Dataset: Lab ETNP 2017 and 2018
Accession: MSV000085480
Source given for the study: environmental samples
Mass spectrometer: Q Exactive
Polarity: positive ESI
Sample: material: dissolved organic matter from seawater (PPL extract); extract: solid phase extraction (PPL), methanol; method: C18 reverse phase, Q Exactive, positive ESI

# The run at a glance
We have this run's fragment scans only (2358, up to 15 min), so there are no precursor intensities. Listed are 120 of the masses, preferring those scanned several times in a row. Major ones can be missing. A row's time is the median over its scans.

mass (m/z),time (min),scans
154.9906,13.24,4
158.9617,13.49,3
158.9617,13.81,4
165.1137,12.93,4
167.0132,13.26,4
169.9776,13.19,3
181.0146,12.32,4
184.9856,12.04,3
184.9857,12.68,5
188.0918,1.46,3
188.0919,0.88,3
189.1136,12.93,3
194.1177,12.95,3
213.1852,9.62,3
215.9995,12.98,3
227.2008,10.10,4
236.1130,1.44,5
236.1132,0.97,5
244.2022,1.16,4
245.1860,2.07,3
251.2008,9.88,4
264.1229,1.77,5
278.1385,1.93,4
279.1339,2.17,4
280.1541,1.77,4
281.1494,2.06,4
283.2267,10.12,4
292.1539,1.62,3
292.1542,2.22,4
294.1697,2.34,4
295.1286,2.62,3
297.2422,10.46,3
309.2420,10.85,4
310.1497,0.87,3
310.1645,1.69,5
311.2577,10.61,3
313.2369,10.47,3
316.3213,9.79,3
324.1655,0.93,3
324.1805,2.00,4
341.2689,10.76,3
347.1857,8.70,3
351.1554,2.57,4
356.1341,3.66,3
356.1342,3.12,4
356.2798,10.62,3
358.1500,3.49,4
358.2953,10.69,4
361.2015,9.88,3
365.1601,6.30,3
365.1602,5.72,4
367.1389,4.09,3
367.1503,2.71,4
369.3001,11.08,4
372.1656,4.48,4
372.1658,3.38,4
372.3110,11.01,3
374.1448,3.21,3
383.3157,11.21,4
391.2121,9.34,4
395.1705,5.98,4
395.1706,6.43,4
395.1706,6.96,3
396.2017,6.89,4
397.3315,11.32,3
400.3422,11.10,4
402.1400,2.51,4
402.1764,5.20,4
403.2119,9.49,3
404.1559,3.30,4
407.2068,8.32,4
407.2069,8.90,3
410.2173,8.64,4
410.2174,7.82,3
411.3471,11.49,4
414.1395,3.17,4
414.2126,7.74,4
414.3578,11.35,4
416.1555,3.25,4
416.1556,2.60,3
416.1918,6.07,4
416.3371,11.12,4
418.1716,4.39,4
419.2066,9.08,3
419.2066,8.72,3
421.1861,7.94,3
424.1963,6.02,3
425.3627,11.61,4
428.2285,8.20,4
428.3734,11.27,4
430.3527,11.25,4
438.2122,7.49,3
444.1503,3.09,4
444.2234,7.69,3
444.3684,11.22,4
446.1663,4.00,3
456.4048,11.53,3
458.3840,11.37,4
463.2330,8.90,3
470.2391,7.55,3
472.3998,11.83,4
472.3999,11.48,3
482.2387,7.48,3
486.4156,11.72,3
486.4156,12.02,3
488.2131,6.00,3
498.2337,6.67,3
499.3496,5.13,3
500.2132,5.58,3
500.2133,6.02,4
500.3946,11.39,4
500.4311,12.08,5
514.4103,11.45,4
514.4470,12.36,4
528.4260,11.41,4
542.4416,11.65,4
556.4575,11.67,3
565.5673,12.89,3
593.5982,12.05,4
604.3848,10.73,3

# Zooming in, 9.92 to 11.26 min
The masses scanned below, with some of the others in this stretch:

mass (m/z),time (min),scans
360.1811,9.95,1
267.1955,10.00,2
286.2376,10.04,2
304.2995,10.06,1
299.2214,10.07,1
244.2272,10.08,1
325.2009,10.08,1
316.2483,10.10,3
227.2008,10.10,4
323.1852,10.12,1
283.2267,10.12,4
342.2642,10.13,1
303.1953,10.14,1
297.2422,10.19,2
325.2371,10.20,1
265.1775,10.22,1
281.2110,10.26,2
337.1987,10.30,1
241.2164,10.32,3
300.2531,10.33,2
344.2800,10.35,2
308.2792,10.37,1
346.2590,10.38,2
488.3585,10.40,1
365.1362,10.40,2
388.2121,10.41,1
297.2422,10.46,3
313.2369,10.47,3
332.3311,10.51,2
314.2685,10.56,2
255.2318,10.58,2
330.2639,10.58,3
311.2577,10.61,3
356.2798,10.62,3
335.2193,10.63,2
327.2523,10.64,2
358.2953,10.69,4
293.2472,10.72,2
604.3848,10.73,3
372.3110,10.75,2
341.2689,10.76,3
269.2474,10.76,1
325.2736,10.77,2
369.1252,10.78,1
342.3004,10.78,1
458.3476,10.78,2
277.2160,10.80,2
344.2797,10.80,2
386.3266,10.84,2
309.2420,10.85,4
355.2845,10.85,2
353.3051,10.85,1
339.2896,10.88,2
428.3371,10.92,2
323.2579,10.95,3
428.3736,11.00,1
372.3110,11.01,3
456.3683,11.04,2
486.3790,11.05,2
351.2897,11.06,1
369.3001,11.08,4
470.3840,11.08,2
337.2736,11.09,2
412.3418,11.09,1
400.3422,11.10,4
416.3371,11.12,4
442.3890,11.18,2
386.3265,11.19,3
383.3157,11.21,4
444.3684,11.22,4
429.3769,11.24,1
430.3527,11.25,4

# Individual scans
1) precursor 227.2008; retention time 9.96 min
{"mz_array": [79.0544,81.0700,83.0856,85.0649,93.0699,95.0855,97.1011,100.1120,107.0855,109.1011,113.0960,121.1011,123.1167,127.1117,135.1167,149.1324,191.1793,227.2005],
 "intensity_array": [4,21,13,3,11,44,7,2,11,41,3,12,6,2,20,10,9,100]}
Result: C14H27O2+; most likely C14H26O2 as [M+H]+. No structure assigned.
Structure candidates for C14H26O2 [M+H]+, most likely first:
  14-hydroxytetradec-9-en-2-one, CC(=O)CCCCCCC=CCCCCO, p=0.26
  something else, p=0.74
Peak assignments:
  79.0544 C6H7+
  81.0700 C6H9+
  83.0856 C6H11+
  85.0649 C5H9O+
  93.0699 C7H9+
  95.0855 C7H11+
  97.1011 C7H13+
  107.0855 C8H11+
  109.1011 C8H13+
  113.0960 C7H13O+
  121.1011 C9H13+
  123.1167 C9H15+
  127.1117 C8H15O+
  149.1324 C11H17+
  191.1793 C14H23+ loss of 2 H2O
  227.2005 C14H27O2+ precursor

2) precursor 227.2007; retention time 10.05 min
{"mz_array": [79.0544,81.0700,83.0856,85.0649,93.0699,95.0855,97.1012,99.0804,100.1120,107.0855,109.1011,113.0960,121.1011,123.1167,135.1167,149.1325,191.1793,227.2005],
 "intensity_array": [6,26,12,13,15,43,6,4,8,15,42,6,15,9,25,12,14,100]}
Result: C14H27O2+; most likely C14H26O2 as [M+H]+. No structure assigned.
Structure candidates for C14H26O2 [M+H]+, most likely first:
  14-hydroxytetradec-9-en-2-one, CC(=O)CCCCCCC=CCCCCO, p=0.26
  something else, p=0.74
Peak assignments:
  79.0544 C6H7+
  81.0700 C6H9+
  83.0856 C6H11+
  85.0649 C5H9O+
  93.0699 C7H9+
  95.0855 C7H11+
  97.1012 C7H13+
  99.0804 C6H11O+
  107.0855 C8H11+
  109.1011 C8H13+
  113.0960 C7H13O+
  121.1011 C9H13+
  123.1167 C9H15+
  149.1325 C11H17+
  191.1793 C14H23+ loss of 2 H2O
  227.2005 C14H27O2+ precursor

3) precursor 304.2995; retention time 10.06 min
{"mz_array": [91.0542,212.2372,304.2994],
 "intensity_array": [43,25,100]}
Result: Benzododecinium, CCCCCCCCCCCC[N+](C)(C)Cc1ccccc1 or a close isomer (C21H38N, [M]+).
Peak assignments:
  91.0542 C7H7+
  212.2372 C14H30N+ loss of C7H8
  304.2994 C21H38N+ precursor

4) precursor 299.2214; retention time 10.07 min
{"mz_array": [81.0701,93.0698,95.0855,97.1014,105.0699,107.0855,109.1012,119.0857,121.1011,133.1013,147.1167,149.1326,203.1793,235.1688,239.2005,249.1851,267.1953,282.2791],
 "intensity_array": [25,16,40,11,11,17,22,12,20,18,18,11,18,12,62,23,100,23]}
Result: C17H31O4+; most likely C17H30O4 as [M+H]+. No structure assigned.
Peak assignments:
  81.0701 C6H9+
  93.0698 C7H9+
  95.0855 C7H11+
  97.1014 C7H13+
  105.0699 C8H9+
  107.0855 C8H11+
  109.1012 C8H13+
  119.0857 C9H11+
  121.1011 C9H13+
  133.1013 C10H13+
  147.1167 C11H15+
  149.1326 C11H17+
  203.1793 C15H23+
  235.1688 C15H23O2+
  239.2005 C15H27O2+ loss of C2H4O2
  249.1851 C16H25O2+
  267.1953 C16H27O3+ loss of CH4O

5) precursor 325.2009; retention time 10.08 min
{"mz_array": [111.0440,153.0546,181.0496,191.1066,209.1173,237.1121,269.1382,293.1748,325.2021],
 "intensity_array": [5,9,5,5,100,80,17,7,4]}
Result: C18H29O5+; most likely C18H28O5 as [M+H]+. No structure assigned.
Peak assignments:
  111.0440 C6H7O2+
  153.0546 C8H9O3+
  181.0496 C9H9O4+
  191.1066 C12H15O2+
  209.1173 C12H17O3+
  237.1121 C13H17O4+ loss of C5H12O
  269.1382 C14H21O5+ loss of C4H8
  293.1748 C17H25O4+ loss of CH4O
  325.2021 C18H29O5+ precursor

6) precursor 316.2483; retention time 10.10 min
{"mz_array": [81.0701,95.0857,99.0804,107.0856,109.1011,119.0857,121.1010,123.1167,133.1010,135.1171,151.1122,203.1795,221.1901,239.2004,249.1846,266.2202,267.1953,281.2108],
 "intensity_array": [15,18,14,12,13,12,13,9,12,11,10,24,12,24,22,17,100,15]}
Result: Appears at about the same time as scan 4, and together they fit one molecule, C17H30O4, as [M+H]+ there and [M+NH4]+ here. The ion is then C17H34NO4+.
Peak assignments:
  81.0701 C6H9+
  95.0857 C7H11+
  99.0804 C6H11O+
  107.0856 C8H11+
  109.1011 C8H13+
  119.0857 C9H11+
  121.1010 C9H13+
  123.1167 C9H15+
  133.1010 C10H13+
  135.1171 C10H15+
  151.1122 C10H15O+
  203.1795 C15H23+
  221.1901 C15H25O+
  239.2004 C15H27O2+ loss of C2H7NO2
  249.1846 C16H25O2+
  267.1953 C16H27O3+
  281.2108 C17H29O3+ loss of H2O + NH3

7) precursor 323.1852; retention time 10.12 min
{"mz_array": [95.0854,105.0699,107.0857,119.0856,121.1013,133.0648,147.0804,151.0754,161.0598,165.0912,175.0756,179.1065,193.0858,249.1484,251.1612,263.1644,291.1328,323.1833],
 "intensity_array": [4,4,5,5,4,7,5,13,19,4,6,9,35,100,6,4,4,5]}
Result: C18H27O5+; most likely C18H26O5 as [M+H]+. No structure assigned.
Peak assignments:
  95.0854 C7H11+
  107.0857 C8H11+
  119.0856 C9H11+
  133.0648 C9H9O+
  147.0804 C10H11O+
  151.0754 C9H11O2+
  161.0598 C10H9O2+
  165.0912 C10H13O2+
  175.0756 C11H11O2+
  179.1065 C11H15O2+
  193.0858 C11H13O3+
  249.1484 C15H21O3+ loss of C3H6O2
  323.1833 C18H27O5+ precursor

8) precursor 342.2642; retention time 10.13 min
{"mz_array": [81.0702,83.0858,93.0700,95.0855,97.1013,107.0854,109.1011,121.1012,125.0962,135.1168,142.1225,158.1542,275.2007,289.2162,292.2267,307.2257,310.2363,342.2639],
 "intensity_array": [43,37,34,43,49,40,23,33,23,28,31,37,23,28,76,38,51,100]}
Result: The ion is C19H36NO4+.
Peak assignments:
  81.0702 C6H9+
  83.0858 C6H11+
  93.0700 C7H9+
  95.0855 C7H11+
  97.1013 C7H13+
  107.0854 C8H11+
  109.1011 C8H13+
  121.1012 C9H13+
  125.0962 C8H13O+
  135.1168 C10H15+
  142.1225 C8H16NO+
  158.1542 C9H20NO+
  275.2007 C18H27O2+
  289.2162 C19H29O2+ loss of 2 H2O + NH3
  292.2267 C18H30NO2+
  307.2257 C19H31O3+ loss of H2O + NH3
  310.2363 C18H32NO3+ loss of CH4O
  342.2639 C19H36NO4+ precursor

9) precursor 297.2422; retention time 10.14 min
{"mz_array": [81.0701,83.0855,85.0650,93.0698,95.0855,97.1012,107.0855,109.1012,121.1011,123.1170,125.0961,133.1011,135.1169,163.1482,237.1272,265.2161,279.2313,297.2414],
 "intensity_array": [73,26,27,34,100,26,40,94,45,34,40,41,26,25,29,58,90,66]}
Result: The ion is C18H33O3+.
Peak assignments:
  81.0701 C6H9+
  83.0855 C6H11+
  85.0650 C5H9O+
  93.0698 C7H9+
  95.0855 C7H11+
  97.1012 C7H13+
  107.0855 C8H11+
  109.1012 C8H13+
  121.1011 C9H13+
  123.1170 C9H15+
  125.0961 C8H13O+
  133.1011 C10H13+
  135.1169 C10H15+
  163.1482 C12H19+
  265.2161 C17H29O2+ loss of CH4O
  279.2313 C18H31O2+ loss of H2O
  297.2414 C18H33O3+ precursor

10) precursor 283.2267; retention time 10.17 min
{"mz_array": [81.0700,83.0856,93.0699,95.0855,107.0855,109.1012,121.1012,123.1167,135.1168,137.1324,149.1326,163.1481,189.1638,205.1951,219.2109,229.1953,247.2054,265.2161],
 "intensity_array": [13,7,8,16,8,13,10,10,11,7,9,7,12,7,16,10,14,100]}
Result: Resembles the [M+H]+ spectrum of FA 18:2;O (m/z 297.2424); the precursor differs by -CH2. That gives C17H30O3 ([M+H]+). Probably one CH2 fewer (demethylated form or lower homolog); the site is not known. The formula is firmer than the structure.
Peak assignments:
  81.0700 C6H9+
  83.0856 C6H11+
  93.0699 C7H9+
  95.0855 C7H11+
  107.0855 C8H11+
  109.1012 C8H13+
  121.1012 C9H13+
  123.1167 C9H15+
  135.1168 C10H15+
  137.1324 C10H17+
  149.1326 C11H17+
  163.1481 C12H19+
  219.2109 C16H27+ loss of CH2O2 + H2O
  229.1953 C17H25+ loss of 3 H2O
  247.2054 C17H27O+ loss of 2 H2O
  265.2161 C17H29O2+ loss of H2O

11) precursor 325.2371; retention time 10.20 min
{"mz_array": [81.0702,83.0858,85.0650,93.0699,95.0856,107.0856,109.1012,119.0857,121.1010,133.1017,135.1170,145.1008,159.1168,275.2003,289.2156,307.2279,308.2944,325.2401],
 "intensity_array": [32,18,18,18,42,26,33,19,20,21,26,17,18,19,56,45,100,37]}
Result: The ion is C19H33O4+.
Peak assignments:
  81.0702 C6H9+
  83.0858 C6H11+
  85.0650 C5H9O+
  93.0699 C7H9+
  95.0856 C7H11+
  107.0856 C8H11+
  109.1012 C8H13+
  119.0857 C9H11+
  121.1010 C9H13+
  133.1017 C10H13+
  135.1170 C10H15+
  145.1008 C11H13+
  159.1168 C12H15+
  275.2003 C18H27O2+
  289.2156 C19H29O2+ loss of 2 H2O
  307.2279 C19H31O3+ loss of H2O
  325.2401 C19H33O4+ precursor

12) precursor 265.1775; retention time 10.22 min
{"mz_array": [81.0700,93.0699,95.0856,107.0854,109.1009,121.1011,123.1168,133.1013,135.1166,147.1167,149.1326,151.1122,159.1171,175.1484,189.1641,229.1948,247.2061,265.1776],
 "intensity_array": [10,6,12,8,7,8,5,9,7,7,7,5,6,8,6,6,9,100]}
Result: C14H26NaO3+; most likely C14H26O3 as [M+Na]+. No structure assigned. Another ion of the same compound would help confirm this.
Peak assignments:
  81.0700 C6H9+
  93.0699 C7H9+
  95.0856 C7H11+
  107.0854 C8H11+
  109.1009 C8H13+
  121.1011 C9H13+
  123.1168 C9H15+
  133.1013 C10H13+
  135.1166 C10H15+
  147.1167 C11H15+
  149.1326 C11H17+
  151.1122 C10H15O+
  159.1171 C12H15+
  175.1484 C13H19+
  189.1641 C14H21+
  265.1776 C14H26NaO3+ precursor

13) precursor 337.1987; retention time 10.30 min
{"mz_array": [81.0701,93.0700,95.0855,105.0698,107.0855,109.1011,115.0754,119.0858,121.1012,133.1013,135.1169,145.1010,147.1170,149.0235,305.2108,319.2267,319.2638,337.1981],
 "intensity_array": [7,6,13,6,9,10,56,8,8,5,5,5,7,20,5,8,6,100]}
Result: C17H30NaO5+; most likely C17H30O5 as [M+Na]+. No structure assigned. Another ion of the same compound would help confirm this.
Peak assignments:
  81.0701 C6H9+
  93.0700 C7H9+
  95.0855 C7H11+
  105.0698 C8H9+
  107.0855 C8H11+
  109.1011 C8H13+
  115.0754 C6H11O2+
  119.0858 C9H11+
  121.1012 C9H13+
  133.1013 C10H13+
  135.1169 C10H15+
  145.1010 C11H13+
  147.1170 C11H15+
  337.1981 C17H30NaO5+ precursor

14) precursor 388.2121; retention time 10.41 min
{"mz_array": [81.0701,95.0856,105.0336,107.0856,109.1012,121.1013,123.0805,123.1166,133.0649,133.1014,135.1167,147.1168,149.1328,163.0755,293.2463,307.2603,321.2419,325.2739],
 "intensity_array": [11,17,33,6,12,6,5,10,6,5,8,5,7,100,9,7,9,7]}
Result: The ion is C22H30NO5+.
Peak assignments:
  81.0701 C6H9+
  95.0856 C7H11+
  105.0336 C7H5O+
  107.0856 C8H11+
  109.1012 C8H13+
  121.1013 C9H13+
  123.0805 C8H11O+
  123.1166 C9H15+
  133.0649 C9H9O+
  133.1014 C10H13+
  135.1167 C10H15+
  147.1168 C11H15+
  149.1328 C11H17+
  163.0755 C10H11O2+

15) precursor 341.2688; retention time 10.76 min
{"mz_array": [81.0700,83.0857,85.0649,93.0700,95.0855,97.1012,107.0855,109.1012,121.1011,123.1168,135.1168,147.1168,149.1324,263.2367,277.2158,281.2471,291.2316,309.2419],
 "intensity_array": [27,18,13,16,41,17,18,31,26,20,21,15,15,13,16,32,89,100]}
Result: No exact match. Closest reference: Nephromopsic acid, CCCCCCCCCCCCCC1OC(=O)C(C)C1C(=O)O ([M+H]+ 327.2530), shifted by +14.0157 (+CH2). So [M+H]+ of C20H36O4. Treat the relationship as a lead only.
Peak assignments:
  81.0700 C6H9+
  83.0857 C6H11+
  93.0700 C7H9+
  95.0855 C7H11+
  97.1012 C7H13+
  107.0855 C8H11+
  109.1012 C8H13+
  121.1011 C9H13+
  123.1168 C9H15+
  135.1168 C10H15+
  147.1168 C11H15+
  149.1324 C11H17+
  263.2367 C18H31O+ loss of C2H6O3
  281.2471 C18H33O2+ loss of C2H4O2
  291.2316 C19H31O2+
  309.2419 C19H33O3+ loss of CH4O

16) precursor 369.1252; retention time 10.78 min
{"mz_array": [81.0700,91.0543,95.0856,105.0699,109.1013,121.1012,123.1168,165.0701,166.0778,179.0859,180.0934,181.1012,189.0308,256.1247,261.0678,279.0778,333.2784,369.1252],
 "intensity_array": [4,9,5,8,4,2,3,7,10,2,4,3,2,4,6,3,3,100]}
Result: C21H22O4P+; most likely C21H21O4P as [M+H]+. No structure assigned.
Peak assignments:
  81.0700 C6H9+
  91.0543 C7H7+
  95.0856 C7H11+
  105.0699 C8H9+
  109.1013 C8H13+
  121.1012 C9H13+
  123.1168 C9H15+
  165.0701 C13H9+
  166.0778 C13H10+•
  179.0859 C14H11+
  180.0934 C14H12+•
  181.1012 C14H13+
  189.0308 C7H10O4P+
  256.1247 C20H16+•
  261.0678 C14H14O3P+
  279.0778 C14H16O4P+ loss of C7H6
  369.1252 C21H22O4P+ precursor

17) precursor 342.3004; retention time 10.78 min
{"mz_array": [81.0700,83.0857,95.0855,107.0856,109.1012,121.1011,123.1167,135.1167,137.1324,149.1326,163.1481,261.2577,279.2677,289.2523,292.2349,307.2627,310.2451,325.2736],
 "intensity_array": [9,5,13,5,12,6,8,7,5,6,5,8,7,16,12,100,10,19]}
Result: A weak lead: FA 20:2;O, C20H36O3, [M+NH4]+.
Peak assignments:
  81.0700 C6H9+
  83.0857 C6H11+
  95.0855 C7H11+
  107.0856 C8H11+
  109.1012 C8H13+
  121.1011 C9H13+
  123.1167 C9H15+
  135.1167 C10H15+
  137.1324 C10H17+
  149.1326 C11H17+
  163.1481 C12H19+
  261.2577 C19H33+
  279.2677 C19H35O+ loss of CH5NO2
  289.2523 C20H33O+ loss of 2 H2O + NH3
  307.2627 C20H35O2+ loss of H2O + NH3
  325.2736 C20H37O3+ loss of NH3

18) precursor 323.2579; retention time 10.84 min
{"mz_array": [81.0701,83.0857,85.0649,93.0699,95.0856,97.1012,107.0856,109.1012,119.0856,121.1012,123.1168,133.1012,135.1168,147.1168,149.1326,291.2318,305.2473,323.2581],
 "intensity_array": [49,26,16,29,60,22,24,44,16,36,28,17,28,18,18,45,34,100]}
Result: The ion is C20H35O3+.
Peak assignments:
  81.0701 C6H9+
  83.0857 C6H11+
  85.0649 C5H9O+
  93.0699 C7H9+
  95.0856 C7H11+
  97.1012 C7H13+
  107.0856 C8H11+
  109.1012 C8H13+
  119.0856 C9H11+
  121.1012 C9H13+
  123.1168 C9H15+
  133.1012 C10H13+
  135.1168 C10H15+
  147.1168 C11H15+
  149.1326 C11H17+
  291.2318 C19H31O2+ loss of CH4O
  305.2473 C20H33O2+ loss of H2O
  323.2581 C20H35O3+ precursor

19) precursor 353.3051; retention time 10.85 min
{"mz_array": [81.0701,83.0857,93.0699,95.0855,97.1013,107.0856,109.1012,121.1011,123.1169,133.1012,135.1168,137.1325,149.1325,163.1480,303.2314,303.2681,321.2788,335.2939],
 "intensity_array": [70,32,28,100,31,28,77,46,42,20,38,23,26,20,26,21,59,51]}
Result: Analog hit: FA 20:2 | [M+H]+ | delta +44.0262 | +C2H4O. That gives C22H40O3 ([M+H]+). Treat the relationship as a lead only.
Peak assignments:
  81.0701 C6H9+
  83.0857 C6H11+
  93.0699 C7H9+
  95.0855 C7H11+
  97.1013 C7H13+
  107.0856 C8H11+
  109.1012 C8H13+
  121.1011 C9H13+
  123.1169 C9H15+
  133.1012 C10H13+
  135.1168 C10H15+
  137.1325 C10H17+
  149.1325 C11H17+
  163.1480 C12H19+
  335.2939 C22H39O2+ loss of H2O

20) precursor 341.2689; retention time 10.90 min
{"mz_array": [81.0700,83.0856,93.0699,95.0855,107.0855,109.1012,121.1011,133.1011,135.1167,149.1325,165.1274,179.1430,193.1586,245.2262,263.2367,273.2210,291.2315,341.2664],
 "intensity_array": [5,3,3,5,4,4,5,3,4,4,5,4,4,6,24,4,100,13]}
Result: C20H37O4+; most likely C20H36O4 as [M+H]+. No structure assigned.
Peak assignments:
  81.0700 C6H9+
  95.0855 C7H11+
  109.1012 C8H13+
  121.1011 C9H13+
  135.1167 C10H15+
  165.1274 C11H17O+
  245.2262 C18H29+
  263.2367 C18H31O+ loss of C2H6O3
  291.2315 C19H31O2+
  341.2664 C20H37O4+ precursor

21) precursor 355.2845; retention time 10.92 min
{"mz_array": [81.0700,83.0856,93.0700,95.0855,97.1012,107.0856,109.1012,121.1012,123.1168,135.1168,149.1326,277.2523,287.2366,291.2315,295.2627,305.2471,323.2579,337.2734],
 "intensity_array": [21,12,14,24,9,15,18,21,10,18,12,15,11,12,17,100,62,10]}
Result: C21H39O4+; most likely C21H38O4 as [M+H]+. No structure assigned.
Peak assignments:
  81.0700 C6H9+
  83.0856 C6H11+
  93.0700 C7H9+
  95.0855 C7H11+
  97.1012 C7H13+
  107.0856 C8H11+
  109.1012 C8H13+
  121.1012 C9H13+
  123.1168 C9H15+
  135.1168 C10H15+
  149.1326 C11H17+
  277.2523 C19H33O+ loss of C2H6O3
  287.2366 C20H31O+
  291.2315 C19H31O2+
  295.2627 C19H35O2+ loss of C2H4O2
  305.2471 C20H33O2+
  323.2579 C20H35O3+ loss of CH4O
  337.2734 C21H37O3+ loss of H2O

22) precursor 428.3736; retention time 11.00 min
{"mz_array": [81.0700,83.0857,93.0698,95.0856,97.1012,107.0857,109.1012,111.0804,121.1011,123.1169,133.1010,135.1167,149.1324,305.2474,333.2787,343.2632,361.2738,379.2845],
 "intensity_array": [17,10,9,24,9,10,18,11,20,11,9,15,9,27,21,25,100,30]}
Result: Tentative composition C25H50NO4+. Another ion of the same compound would help confirm this. Much of the strong signal is not assigned to this ion.

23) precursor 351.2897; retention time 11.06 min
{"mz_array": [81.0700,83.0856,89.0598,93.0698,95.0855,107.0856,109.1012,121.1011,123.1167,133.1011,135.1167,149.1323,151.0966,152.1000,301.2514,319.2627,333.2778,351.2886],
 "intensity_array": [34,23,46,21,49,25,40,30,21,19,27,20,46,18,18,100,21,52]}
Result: The ion is C22H39O3+.
Peak assignments:
  81.0700 C6H9+
  83.0856 C6H11+
  93.0698 C7H9+
  95.0855 C7H11+
  107.0856 C8H11+
  109.1012 C8H13+
  121.1011 C9H13+
  123.1167 C9H15+
  133.1011 C10H13+
  135.1167 C10H15+
  149.1323 C11H17+
  301.2514 C21H33O+
  319.2627 C21H35O2+ loss of CH4O
  333.2778 C22H37O2+ loss of H2O
  351.2886 C22H39O3+ precursor

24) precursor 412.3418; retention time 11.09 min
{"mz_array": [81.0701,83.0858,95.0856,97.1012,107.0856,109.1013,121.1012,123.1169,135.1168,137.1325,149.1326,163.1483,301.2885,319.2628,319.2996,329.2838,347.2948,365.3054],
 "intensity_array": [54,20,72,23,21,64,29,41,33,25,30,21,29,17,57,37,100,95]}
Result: The ion is C24H46NO4+.
Peak assignments:
  81.0701 C6H9+
  83.0858 C6H11+
  95.0856 C7H11+
  97.1012 C7H13+
  107.0856 C8H11+
  109.1013 C8H13+
  121.1012 C9H13+
  123.1169 C9H15+
  135.1168 C10H15+
  137.1325 C10H17+
  149.1326 C11H17+
  163.1483 C12H19+
  301.2885 C22H37+
  319.2628 C21H35O2+
  319.2996 C22H39O+ loss of C2H7NO3
  329.2838 C23H37O+
  347.2948 C23H39O2+
  365.3054 C23H41O3+ loss of CH5NO

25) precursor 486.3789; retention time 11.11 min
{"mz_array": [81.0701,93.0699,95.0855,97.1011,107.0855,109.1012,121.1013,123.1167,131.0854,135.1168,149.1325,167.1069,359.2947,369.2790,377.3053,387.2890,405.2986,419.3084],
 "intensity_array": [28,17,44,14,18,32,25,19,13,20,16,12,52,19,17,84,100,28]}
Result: C27H52NO6+; most likely C27H48O6 as [M+NH4]+. No structure assigned.
Peak assignments:
  81.0701 C6H9+
  93.0699 C7H9+
  95.0855 C7H11+
  97.1011 C7H13+
  107.0855 C8H11+
  109.1012 C8H13+
  121.1013 C9H13+
  123.1167 C9H15+
  131.0854 C10H11+
  135.1168 C10H15+
  149.1325 C11H17+
  167.1069 C10H15O2+
  359.2947 C24H39O2+
  369.2790 C25H37O2+
  377.3053 C24H41O3+
  387.2890 C25H39O3+
  405.2986 C25H41O4+

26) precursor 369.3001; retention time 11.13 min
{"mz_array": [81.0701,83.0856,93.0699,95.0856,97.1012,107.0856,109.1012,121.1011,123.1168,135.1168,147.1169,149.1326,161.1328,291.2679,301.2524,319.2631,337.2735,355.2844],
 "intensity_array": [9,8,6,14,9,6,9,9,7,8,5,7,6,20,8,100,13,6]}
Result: C22H41O4+; most likely C22H40O4 as [M+H]+. No structure assigned.
Peak assignments:
  81.0701 C6H9+
  83.0856 C6H11+
  93.0699 C7H9+
  95.0856 C7H11+
  97.1012 C7H13+
  107.0856 C8H11+
  109.1012 C8H13+
  121.1011 C9H13+
  123.1168 C9H15+
  135.1168 C10H15+
  147.1169 C11H15+
  149.1326 C11H17+
  161.1328 C12H17+
  291.2679 C20H35O+ loss of C2H6O3
  301.2524 C21H33O+
  319.2631 C21H35O2+
  337.2735 C21H37O3+ loss of CH4O
  355.2844 C21H39O4+ loss of CH2

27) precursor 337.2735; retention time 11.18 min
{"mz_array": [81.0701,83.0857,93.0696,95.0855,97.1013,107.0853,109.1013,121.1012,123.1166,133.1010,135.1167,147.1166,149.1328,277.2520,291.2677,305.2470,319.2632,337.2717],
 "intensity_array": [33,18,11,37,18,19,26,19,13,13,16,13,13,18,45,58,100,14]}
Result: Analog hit: bempedoic acid | CC(C)(CCCCCC(O)CCCCCC(C)(C)C(=O)O)C(=O)O | [M+H-2H2O]+ | delta +28.0313 | +C2H4. That gives C21H37O3+. Suggests C2H4 more (chain two carbons longer, or two methyls). The formula is firmer than the structure.
Peak assignments:
  81.0701 C6H9+
  83.0857 C6H11+
  93.0696 C7H9+
  95.0855 C7H11+
  97.1013 C7H13+
  107.0853 C8H11+
  109.1013 C8H13+
  121.1012 C9H13+
  123.1166 C9H15+
  133.1010 C10H13+
  135.1167 C10H15+
  147.1166 C11H15+
  149.1328 C11H17+
  277.2520 C19H33O+ loss of C2H4O2
  291.2677 C20H35O+ loss of CH2O2
  319.2632 C21H35O2+ loss of H2O
  337.2717 C21H37O3+ precursor

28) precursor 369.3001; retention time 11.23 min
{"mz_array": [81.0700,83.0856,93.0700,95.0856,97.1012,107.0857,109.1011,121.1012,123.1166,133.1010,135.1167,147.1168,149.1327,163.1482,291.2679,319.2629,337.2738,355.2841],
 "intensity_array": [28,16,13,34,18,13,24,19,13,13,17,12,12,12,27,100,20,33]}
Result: C22H41O4+; most likely C22H40O4 as [M+H]+. No structure assigned.
Peak assignments:
  81.0700 C6H9+
  83.0856 C6H11+
  93.0700 C7H9+
  95.0856 C7H11+
  97.1012 C7H13+
  107.0857 C8H11+
  109.1011 C8H13+
  121.1012 C9H13+
  123.1166 C9H15+
  133.1010 C10H13+
  135.1167 C10H15+
  147.1168 C11H15+
  149.1327 C11H17+
  163.1482 C12H19+
  291.2679 C20H35O+ loss of C2H6O3
  319.2629 C21H35O2+
  337.2738 C21H37O3+ loss of CH4O
  355.2841 C21H39O4+ loss of CH2

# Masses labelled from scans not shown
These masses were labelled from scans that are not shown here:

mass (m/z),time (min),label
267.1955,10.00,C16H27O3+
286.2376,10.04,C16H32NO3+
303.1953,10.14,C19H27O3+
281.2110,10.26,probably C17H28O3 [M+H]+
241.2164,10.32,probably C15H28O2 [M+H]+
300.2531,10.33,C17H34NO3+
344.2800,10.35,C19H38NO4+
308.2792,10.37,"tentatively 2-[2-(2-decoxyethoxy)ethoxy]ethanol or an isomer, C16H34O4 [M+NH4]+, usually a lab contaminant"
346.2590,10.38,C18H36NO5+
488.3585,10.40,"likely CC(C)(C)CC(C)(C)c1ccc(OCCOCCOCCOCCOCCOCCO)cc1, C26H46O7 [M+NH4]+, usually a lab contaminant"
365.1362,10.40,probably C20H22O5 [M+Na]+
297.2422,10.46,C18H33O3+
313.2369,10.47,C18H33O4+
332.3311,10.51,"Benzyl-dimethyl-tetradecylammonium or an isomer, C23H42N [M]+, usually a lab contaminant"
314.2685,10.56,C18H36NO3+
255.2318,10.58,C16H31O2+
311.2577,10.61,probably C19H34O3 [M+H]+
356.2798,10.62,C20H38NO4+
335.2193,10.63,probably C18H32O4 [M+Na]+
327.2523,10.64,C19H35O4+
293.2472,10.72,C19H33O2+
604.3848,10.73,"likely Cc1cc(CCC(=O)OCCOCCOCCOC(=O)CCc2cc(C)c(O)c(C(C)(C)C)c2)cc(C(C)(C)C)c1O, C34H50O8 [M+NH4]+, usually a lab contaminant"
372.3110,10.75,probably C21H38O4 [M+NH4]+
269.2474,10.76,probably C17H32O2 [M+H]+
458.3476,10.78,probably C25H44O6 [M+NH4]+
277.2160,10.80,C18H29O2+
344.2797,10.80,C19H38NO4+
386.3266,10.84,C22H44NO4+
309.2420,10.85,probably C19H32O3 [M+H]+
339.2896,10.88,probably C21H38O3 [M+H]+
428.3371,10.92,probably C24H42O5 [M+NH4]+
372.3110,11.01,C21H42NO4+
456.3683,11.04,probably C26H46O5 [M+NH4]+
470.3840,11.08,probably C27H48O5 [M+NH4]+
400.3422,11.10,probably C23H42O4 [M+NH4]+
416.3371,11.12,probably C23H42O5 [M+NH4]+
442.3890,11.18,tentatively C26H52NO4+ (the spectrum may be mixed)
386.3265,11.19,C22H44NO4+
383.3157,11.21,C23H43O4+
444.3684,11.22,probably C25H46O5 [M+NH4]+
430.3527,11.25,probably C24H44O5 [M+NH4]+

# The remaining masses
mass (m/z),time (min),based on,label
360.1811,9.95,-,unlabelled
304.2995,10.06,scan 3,"Benzododecinium or an isomer, C21H38N [M]+, usually a lab contaminant"
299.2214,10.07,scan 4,probably C17H30O4 [M+H]+
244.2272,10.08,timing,probably [M+NH4]+ of the molecule that gives 227.2008 (C14H26O2)
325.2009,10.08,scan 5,probably C18H28O5 [M+H]+
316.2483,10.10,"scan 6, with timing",probably [M+NH4]+ of the molecule that gives 299.2214 (C17H30O4)
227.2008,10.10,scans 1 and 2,probably C14H26O2 [M+H]+
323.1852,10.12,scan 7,probably C18H26O5 [M+H]+
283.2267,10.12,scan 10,probably C17H30O3 [M+H]+
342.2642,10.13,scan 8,C19H36NO4+
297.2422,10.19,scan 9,C18H33O3+
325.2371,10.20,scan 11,C19H33O4+
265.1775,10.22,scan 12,probably C14H26O3 [M+Na]+
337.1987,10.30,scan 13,probably C17H30O5 [M+Na]+
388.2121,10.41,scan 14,C22H30NO5+
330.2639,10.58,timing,probably [M+NH4]+ of the molecule that gives 335.2193 (C18H32O4)
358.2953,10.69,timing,probably [M+NH4]+ of the molecule that gives 341.2689 (C20H36O4)
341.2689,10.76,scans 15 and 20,probably C20H36O4 [M+H]+
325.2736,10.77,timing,probably [M+H]+ of the molecule that gives 342.3004 (tentatively FA 20:2;O)
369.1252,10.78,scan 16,probably C21H21O4P [M+H]+
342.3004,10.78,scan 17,"tentatively FA 20:2;O, C20H36O3 [M+NH4]+"
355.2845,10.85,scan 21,probably C21H38O4 [M+H]+
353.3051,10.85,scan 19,probably C22H40O3 [M+H]+
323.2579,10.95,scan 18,C20H35O3+
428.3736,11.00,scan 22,tentatively C25H50NO4+ (the spectrum may be mixed)
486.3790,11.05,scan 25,probably C27H48O6 [M+NH4]+
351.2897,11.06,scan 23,C22H39O3+
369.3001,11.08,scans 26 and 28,probably C22H40O4 [M+H]+
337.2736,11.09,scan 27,C21H37O3+
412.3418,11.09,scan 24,C24H46NO4+
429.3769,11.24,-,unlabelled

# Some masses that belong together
- At 10.07 min, 2 masses probably come from one molecule, C17H30O4: 299.2214 [M+H]+ and 316.2483 [M+NH4]+.
- At 10.10 min, 2 masses probably come from one molecule, C14H26O2: 227.2008 [M+H]+ and 244.2272 [M+NH4]+.
- At 10.63 min, 2 masses probably come from one molecule, C18H32O4: 335.2193 [M+Na]+ and 330.2639 [M+NH4]+.
- At 10.76 min, 2 masses probably come from one molecule, C20H36O4: 341.2689 [M+H]+ and 358.2953 [M+NH4]+.
- At 10.78 min, 2 masses probably come from one molecule, tentatively FA 20:2;O (C20H36O3): 342.3004 [M+NH4]+ and 325.2736 [M+H]+.